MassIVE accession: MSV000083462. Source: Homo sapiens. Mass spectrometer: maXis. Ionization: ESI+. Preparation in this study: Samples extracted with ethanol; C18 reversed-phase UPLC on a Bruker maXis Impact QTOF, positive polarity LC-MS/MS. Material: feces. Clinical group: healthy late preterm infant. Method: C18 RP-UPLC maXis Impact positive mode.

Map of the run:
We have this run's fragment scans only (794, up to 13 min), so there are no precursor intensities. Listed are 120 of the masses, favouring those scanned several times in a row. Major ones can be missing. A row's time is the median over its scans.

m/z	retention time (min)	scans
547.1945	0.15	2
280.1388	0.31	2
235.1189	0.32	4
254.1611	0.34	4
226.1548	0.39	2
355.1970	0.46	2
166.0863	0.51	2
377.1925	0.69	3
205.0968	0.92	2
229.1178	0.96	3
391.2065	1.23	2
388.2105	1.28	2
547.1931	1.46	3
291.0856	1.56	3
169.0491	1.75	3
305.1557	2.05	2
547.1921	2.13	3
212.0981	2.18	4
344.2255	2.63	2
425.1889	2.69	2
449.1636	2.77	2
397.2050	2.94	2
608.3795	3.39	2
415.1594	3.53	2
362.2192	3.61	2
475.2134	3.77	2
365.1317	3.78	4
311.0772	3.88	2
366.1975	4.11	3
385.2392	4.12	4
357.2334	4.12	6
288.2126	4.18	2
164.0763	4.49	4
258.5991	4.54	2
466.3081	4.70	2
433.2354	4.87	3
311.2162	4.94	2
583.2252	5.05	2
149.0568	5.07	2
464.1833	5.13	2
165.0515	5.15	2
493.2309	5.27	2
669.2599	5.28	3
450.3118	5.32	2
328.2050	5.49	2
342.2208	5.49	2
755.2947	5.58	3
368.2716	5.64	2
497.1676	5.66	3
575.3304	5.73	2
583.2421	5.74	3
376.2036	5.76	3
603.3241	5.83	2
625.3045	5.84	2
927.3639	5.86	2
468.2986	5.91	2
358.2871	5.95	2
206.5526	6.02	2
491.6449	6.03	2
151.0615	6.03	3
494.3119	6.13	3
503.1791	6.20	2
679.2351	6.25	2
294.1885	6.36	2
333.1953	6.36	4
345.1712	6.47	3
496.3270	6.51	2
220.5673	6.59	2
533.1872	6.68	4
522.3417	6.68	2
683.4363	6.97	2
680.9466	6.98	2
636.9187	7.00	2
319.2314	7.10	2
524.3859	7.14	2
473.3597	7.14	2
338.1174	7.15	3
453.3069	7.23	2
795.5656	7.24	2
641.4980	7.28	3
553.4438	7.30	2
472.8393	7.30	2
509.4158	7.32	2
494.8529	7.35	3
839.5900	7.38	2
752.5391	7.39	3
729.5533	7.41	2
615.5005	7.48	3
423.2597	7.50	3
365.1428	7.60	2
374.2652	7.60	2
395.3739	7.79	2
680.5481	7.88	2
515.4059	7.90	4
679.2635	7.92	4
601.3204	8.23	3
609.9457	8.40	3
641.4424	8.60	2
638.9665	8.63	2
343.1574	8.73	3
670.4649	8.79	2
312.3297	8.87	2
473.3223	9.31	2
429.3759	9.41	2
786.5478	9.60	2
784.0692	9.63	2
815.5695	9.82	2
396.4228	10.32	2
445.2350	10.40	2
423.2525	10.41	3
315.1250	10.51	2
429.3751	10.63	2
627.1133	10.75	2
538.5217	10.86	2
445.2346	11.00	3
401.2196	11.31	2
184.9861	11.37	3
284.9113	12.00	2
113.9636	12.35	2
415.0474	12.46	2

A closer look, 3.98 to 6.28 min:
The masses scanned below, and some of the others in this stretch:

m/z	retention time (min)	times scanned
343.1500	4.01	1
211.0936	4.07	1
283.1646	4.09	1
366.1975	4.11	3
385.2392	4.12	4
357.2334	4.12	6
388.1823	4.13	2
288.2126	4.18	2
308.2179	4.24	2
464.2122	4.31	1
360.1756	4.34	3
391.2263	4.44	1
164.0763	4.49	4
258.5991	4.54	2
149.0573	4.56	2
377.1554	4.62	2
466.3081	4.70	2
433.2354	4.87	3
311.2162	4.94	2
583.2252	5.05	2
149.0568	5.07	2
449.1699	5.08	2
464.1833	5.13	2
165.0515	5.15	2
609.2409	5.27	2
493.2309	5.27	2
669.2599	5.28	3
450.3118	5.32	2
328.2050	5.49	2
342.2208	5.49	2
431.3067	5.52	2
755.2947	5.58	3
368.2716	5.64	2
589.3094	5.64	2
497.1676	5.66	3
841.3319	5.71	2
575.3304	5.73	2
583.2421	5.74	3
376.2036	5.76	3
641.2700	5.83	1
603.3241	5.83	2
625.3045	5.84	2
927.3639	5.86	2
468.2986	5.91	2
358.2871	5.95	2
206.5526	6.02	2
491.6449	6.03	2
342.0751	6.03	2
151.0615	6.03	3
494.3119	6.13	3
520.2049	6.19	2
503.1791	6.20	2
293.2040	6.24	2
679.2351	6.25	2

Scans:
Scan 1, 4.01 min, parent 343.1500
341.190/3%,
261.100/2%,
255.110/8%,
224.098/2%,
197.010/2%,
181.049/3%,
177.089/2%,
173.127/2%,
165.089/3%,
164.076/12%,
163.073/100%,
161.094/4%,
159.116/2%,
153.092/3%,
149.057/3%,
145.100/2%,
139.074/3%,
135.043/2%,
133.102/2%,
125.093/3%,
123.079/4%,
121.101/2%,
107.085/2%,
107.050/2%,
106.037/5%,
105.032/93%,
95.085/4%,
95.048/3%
[M+H]+ of C20H22O5; probably Di(propylene glycol) dibenzoate, CC(COCC(C)OC(=O)c1ccccc1)OC(=O)c1ccccc1 or a near isomer. A better scan would help confirm this.
Assigned peaks: m/z 105.032 C7H5O+; m/z 163.073 C10H11O2+
Ranked candidates for C20H22O5 [M+H]+: Di(propylene glycol) dibenzoate, CC(COCC(C)OC(=O)c1ccccc1)OC(=O)c1ccccc1 0.40; 2-(2-benzoyloxypropoxy)propyl benzoate, CC(COC(=O)c1ccccc1)OCC(C)OC(=O)c1ccccc1 0.23; 3-(3-benzoyloxypropoxy)propyl benzoate, O=C(OCCCOCCCOC(=O)c1ccccc1)c1ccccc1 0.12; 3-(2-benzoyloxypropoxy)propyl benzoate, CC(COCCCOC(=O)c1ccccc1)OC(=O)c1ccccc1 0.03; none of these 0.22

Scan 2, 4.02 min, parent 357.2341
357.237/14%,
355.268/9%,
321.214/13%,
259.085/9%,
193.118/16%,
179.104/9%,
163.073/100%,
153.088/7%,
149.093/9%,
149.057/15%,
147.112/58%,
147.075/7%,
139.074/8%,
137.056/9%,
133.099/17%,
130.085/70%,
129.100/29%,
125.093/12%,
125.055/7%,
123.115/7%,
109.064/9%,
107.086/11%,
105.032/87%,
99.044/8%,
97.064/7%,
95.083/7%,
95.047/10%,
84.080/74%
Likely formula C18H32N2O5 ([M+H]+, ion C18H33N2O5+).
Assigned peaks: m/z 84.080 C5H10N+; m/z 95.047 C6H7O+; m/z 97.064 C6H9O+; m/z 99.044 C5H7O2+; m/z 105.032 C7H5O+; m/z 107.086 C8H11+; m/z 109.064 C7H9O+; m/z 125.055 C2H9N2O4+; m/z 129.100 C6H13N2O+; m/z 130.085 C6H12NO2+; m/z 133.099 C5H13N2O2+; m/z 137.056 C3H9N2O4+; m/z 139.074 C8H11O2+; m/z 147.075 C5H11N2O3+; m/z 147.112 C6H15N2O2+; m/z 149.057 C4H9N2O4+; m/z 149.093 C5H13N2O3+; m/z 153.088 C4H13N2O4+; m/z 163.073 C10H11O2+; m/z 193.118 C7H17N2O4+; m/z 321.214 C18H29N2O3+ loss of 2 H2O; m/z 357.237 C18H33N2O5+ (precursor)

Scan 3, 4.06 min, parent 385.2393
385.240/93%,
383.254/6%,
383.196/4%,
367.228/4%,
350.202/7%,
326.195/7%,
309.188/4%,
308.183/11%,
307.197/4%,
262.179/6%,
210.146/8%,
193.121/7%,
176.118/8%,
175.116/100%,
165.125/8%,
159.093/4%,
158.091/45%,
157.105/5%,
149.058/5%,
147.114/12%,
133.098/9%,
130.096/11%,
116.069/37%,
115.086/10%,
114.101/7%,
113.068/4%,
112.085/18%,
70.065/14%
Likely formula C18H32N4O5 ([M+H]+, ion C18H33N4O5+). Class: Carboxylic acids and derivatives.
Assigned peaks: m/z 70.065 C4H8N+; m/z 112.085 C5H10N3+; m/z 114.101 C5H12N3+; m/z 115.086 C5H11N2O+; m/z 130.096 C5H12N3O+; m/z 133.098 C5H13N2O2+; m/z 147.114 C6H15N2O2+; m/z 158.091 C6H12N3O2+; m/z 193.121 C12H17O2+; m/z 262.179 C16H24NO2+; m/z 308.183 C17H26NO4+ loss of CH7N3O; m/z 326.195 C17H28NO5+ loss of CH5N3; m/z 385.240 C18H33N4O5+ (precursor)

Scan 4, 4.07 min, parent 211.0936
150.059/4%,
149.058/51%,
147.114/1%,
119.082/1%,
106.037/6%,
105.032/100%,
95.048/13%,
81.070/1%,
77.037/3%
[M+H]+ of C11H14O4, probably 2-(2-Hydroxyethoxy)ethyl benzoate, O=C(OCCOCCO)c1ccccc1. Class: Benzene and substituted derivatives.
Assigned peaks: m/z 95.048 C6H7O+; m/z 105.032 C7H5O+ benzoyl; m/z 149.058 C9H9O2+ (*CCOC(=O)c1ccccc1)
Ranked candidates for C11H14O4 [M+H]+: 2-(2-Hydroxyethoxy)ethyl benzoate, O=C(OCCOCCO)c1ccccc1 0.75; none of these 0.25

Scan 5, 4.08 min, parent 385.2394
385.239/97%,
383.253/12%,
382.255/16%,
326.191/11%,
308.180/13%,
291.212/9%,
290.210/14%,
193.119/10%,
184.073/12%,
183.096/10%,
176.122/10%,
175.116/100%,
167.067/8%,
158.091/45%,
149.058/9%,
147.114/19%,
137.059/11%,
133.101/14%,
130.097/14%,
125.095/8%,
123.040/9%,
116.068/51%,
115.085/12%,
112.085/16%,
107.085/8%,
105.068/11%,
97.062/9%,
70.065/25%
Likely formula C18H32N4O5 ([M+H]+, ion C18H33N4O5+). A better scan would help confirm this.
Assigned peaks: m/z 70.065 C4H8N+; m/z 107.085 C8H11+; m/z 112.085 C5H10N3+; m/z 115.085 C5H11N2O+; m/z 123.040 C2H7N2O4+; m/z 125.095 C8H13O+; m/z 130.097 C5H12N3O+; m/z 133.101 C10H13+; m/z 137.059 C8H9O2+; m/z 147.114 C6H15N2O2+; m/z 158.091 C6H12N3O2+; m/z 167.067 C4H11N2O5+; m/z 183.096 C5H15N2O5+; m/z 193.119 C7H17N2O4+

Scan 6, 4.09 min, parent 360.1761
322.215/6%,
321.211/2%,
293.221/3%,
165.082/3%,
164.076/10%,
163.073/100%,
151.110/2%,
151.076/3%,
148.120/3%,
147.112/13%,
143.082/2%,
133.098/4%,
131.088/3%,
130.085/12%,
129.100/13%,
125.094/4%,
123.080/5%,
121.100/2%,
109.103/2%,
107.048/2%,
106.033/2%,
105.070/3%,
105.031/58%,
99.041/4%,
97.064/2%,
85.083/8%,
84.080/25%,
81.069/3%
Best ion formula, uncertain: C20H26NO5+. A better scan would help confirm this.
Assigned peaks: m/z 84.080 C5H10N+; m/z 123.080 C8H11O+; m/z 130.085 C6H12NO2+; m/z 163.073 C10H11O2+

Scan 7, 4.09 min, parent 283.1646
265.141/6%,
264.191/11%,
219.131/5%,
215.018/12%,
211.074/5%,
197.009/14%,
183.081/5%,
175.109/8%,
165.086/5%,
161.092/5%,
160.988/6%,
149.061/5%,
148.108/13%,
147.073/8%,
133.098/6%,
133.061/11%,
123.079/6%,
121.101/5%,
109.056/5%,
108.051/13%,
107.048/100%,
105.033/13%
Ranked ion formulas (unconfirmed): C14H23N2O4+, score 0.23.

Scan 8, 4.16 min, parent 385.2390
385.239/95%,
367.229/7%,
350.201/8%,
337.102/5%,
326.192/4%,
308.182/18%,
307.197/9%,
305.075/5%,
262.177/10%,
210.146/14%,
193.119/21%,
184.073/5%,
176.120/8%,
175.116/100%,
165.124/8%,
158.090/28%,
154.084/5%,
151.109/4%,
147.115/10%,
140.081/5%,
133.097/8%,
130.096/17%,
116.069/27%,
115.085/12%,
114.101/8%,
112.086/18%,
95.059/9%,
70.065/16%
Low-mass fragments fit 130.096 C5H12N3O+, 116.069 C5H10NO2+, 115.085 C5H11N2O+, 114.101 C5H12N3+, 70.065 C4H8N+.

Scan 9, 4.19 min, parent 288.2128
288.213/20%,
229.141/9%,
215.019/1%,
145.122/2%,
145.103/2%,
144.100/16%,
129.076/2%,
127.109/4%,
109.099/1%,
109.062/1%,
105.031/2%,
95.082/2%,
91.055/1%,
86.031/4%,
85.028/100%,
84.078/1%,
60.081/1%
Best ion formula, uncertain: C15H30NO4+. A better scan would help confirm this.
Assigned peaks: m/z 85.028 C4H5O2+; m/z 144.100 C7H14NO2+; m/z 229.141 C12H21O4+ loss of C3H9N; m/z 288.213 C15H30NO4+ (precursor)

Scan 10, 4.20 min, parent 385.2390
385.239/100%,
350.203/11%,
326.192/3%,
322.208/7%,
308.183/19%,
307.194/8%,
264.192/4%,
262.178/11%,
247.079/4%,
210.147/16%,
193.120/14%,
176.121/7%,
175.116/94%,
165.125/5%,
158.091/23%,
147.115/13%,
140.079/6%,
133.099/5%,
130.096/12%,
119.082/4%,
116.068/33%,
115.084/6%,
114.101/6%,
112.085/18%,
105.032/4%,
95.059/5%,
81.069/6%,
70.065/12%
Likely formula C18H32N4O5 ([M+H]+, ion C18H33N4O5+). Class: Carboxylic acids and derivatives.
Assigned peaks: m/z 70.065 C4H8N+; m/z 81.069 C6H9+; m/z 95.059 C5H7N2+; m/z 112.085 C5H10N3+; m/z 114.101 C5H12N3+; m/z 119.082 C4H11N2O2+; m/z 130.096 C5H12N3O+; m/z 133.099 C5H13N2O2+; m/z 147.115 C6H15N2O2+; m/z 158.091 C6H12N3O2+; m/z 165.125 C6H17N2O3+; m/z 264.192 C11H26N3O4+; m/z 307.194 C12H27N4O5+ loss of C6H6; m/z 308.183 C17H26NO4+ loss of CH7N3O; m/z 350.203 C18H28N3O4+ loss of H2O + NH3

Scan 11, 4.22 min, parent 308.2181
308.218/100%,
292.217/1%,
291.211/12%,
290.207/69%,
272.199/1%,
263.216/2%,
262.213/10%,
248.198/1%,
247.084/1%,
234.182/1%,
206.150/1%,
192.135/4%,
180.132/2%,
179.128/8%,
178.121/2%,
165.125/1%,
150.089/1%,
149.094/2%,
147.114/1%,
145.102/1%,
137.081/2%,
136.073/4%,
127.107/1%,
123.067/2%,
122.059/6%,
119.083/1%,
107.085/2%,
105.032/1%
The ion is C18H30NO3+. A better scan would help confirm this.

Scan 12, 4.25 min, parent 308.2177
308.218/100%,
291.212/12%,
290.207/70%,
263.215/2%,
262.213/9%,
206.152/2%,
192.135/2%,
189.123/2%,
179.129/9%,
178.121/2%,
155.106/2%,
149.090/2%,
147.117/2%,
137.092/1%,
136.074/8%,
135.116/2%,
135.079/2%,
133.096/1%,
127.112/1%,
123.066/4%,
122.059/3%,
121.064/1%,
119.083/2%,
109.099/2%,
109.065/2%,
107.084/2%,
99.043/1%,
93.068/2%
The ion is C18H30NO3+. A better scan would help confirm this.

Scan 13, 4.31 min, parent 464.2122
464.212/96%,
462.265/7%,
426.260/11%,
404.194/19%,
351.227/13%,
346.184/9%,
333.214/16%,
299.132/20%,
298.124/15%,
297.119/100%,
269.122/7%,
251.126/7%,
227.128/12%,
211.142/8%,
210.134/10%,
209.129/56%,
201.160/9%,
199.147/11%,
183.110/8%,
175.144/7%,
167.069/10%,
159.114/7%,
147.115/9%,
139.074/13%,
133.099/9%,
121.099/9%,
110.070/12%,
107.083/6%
Best ion formula, uncertain: C26H30N3O5+. A better scan would help confirm this.

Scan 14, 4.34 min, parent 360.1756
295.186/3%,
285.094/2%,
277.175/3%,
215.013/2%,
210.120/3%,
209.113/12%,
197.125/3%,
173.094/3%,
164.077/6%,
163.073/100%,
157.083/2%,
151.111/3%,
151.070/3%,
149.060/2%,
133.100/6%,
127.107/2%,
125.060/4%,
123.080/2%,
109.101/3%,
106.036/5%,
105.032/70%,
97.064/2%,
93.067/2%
Best ion formula, uncertain: C20H26NO5+. Another ion of the same compound would help confirm this. Much of the strong signal is not assigned to this ion.

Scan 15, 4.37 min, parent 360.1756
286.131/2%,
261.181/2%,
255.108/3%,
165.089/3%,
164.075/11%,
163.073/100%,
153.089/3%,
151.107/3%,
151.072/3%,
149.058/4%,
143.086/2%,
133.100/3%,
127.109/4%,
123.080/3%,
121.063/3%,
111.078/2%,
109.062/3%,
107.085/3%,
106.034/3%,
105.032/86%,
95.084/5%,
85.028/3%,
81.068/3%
The ion is C20H26NO5+. Much of the strong signal is not assigned to this ion.

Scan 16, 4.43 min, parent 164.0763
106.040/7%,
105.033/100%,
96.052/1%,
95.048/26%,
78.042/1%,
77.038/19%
The ion is C10H11O2+. The selected precursor is its M+1 isotope peak.

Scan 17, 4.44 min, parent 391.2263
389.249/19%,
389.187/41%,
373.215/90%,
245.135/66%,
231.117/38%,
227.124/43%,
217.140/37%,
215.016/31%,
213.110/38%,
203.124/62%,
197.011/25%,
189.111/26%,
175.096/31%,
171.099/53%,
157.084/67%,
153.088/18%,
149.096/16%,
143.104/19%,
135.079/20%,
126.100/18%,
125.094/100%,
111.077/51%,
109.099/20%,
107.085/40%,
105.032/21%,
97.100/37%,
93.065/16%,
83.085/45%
[M+H]+ of C20H32F2O5; probably Lubiprostone, CCCCC(F)(F)C1(O)CCC2C(CC(=O)C2CCCCCCC(=O)O)O1 or a near isomer. A better scan would help confirm this.
Assigned peaks: m/z 83.085 C6H11+; m/z 97.100 C7H13+; m/z 105.032 C7H5O+; m/z 125.094 C8H13O+; m/z 135.079 C9H11O+; m/z 157.084 C8H13O3+; m/z 171.099 C10H13F2+; m/z 175.096 C8H15O4+; m/z 189.111 C9H17O4+; m/z 217.140 C12H19F2O+; m/z 227.124 C13H17F2O+; m/z 231.117 C12H17F2O2+; m/z 373.215 C20H31F2O4+ loss of H2O
Ranked candidates for C20H32F2O5 [M+H]+: Lubiprostone, CCCCC(F)(F)C1(O)CCC2C(CC(=O)C2CCCCCCC(=O)O)O1 0.11; none of these 0.89

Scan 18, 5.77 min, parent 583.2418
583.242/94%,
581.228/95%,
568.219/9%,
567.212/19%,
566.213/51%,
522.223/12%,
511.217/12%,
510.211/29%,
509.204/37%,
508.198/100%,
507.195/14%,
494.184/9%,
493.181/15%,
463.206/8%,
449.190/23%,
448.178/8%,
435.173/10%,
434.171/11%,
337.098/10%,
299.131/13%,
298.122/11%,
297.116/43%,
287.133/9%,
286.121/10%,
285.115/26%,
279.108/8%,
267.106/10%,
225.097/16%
Ranked ion formulas (unconfirmed): C26H39N4O9S+, score 0.46; C34H35N2O7+, score 0.19. Precursor loses NH3 to 566.213.

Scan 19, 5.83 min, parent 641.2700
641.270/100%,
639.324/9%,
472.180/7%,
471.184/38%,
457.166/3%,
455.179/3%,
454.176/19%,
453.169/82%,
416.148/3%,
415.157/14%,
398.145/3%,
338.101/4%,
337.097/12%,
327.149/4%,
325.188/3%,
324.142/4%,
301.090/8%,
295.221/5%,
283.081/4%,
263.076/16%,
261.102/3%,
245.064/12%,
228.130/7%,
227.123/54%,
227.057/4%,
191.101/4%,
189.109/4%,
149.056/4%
Ranked ion formulas (unconfirmed): C33H41N2O11+, score 0.17.

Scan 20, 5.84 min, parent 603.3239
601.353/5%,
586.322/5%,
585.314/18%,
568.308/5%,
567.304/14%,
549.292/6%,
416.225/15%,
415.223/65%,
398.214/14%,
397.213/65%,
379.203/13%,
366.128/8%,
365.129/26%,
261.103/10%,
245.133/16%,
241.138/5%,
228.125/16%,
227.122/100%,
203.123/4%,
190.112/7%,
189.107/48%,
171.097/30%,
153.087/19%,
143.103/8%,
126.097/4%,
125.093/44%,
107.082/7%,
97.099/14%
Precursor loses H2O to 585.314, 2 H2O to 567.304.

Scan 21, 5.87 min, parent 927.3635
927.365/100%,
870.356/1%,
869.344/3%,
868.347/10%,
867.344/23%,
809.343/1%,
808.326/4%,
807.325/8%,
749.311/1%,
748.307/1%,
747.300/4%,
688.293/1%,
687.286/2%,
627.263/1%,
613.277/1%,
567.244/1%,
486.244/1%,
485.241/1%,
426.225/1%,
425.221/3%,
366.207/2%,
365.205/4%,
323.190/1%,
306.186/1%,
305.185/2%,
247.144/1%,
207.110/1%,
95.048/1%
Precursor loses C2H4O2 to 867.344, C6H12O6 to 747.300.

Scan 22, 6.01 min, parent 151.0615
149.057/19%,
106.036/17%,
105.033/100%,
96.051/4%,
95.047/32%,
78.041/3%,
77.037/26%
Likely formula C6H6N4O ([M+H]+, ion C6H7N4O+). A better scan would help confirm this.

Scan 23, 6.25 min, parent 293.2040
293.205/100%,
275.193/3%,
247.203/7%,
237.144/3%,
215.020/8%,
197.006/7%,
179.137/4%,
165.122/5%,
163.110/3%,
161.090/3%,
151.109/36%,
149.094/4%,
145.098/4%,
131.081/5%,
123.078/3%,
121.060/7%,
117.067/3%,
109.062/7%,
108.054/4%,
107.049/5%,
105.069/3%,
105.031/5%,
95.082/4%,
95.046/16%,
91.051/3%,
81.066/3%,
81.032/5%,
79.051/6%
Ranked ion formulas (unconfirmed): C13H29N2O5+, score 0.41.

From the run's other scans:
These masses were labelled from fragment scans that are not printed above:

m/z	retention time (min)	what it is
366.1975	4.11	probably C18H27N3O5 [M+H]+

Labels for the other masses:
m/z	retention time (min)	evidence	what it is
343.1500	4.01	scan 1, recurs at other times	likely Di(propylene glycol) dibenzoate or an isomer, C20H22O5 [M+H]+, usually a lab contaminant (perhaps background, or a peak's tail)
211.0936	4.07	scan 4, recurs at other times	likely 2-(2-Hydroxyethoxy)ethyl benzoate, C11H14O4 [M+H]+, usually a lab contaminant (perhaps background, or a peak's tail)
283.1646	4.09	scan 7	unknown
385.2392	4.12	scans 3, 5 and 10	probably C18H32N4O5 [M+H]+
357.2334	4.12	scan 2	probably C18H32N2O5 [M+H]+
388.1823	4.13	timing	probably [M+Na]+ of the molecule that gives 366.1975 (C18H27N3O5)
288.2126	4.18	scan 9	tentatively C15H30NO4+
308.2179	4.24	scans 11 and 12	probably C18H30NO3+
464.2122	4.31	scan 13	tentatively C26H30N3O5+
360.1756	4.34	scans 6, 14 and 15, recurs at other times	tentatively C20H26NO5+ (perhaps background, or a peak's tail)
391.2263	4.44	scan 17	likely Lubiprostone or an isomer, C20H32F2O5 [M+H]+
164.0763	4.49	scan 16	perhaps an isotope peak of C10H11O2+
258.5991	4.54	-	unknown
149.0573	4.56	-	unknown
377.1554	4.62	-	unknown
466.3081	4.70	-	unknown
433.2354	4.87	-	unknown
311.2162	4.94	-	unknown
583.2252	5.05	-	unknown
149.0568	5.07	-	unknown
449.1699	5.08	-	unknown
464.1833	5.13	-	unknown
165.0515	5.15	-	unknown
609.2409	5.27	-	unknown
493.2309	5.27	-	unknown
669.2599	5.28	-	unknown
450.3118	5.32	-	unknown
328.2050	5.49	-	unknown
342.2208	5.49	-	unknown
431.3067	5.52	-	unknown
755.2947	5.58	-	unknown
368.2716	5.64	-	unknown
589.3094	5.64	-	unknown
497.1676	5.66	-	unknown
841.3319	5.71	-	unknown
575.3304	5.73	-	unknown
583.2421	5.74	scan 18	unknown
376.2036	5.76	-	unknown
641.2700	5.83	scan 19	unknown
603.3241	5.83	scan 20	unknown
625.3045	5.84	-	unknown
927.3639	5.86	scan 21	unknown
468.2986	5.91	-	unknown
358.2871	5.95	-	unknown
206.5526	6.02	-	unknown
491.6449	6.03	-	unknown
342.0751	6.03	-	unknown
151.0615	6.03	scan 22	probably C6H6N4O [M+H]+
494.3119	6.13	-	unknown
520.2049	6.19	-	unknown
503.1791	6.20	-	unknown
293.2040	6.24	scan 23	unknown
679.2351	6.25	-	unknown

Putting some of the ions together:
- At 4.11 min, 2 masses probably come from one molecule, C18H27N3O5: 366.1975 [M+H]+ and 388.1823 [M+Na]+.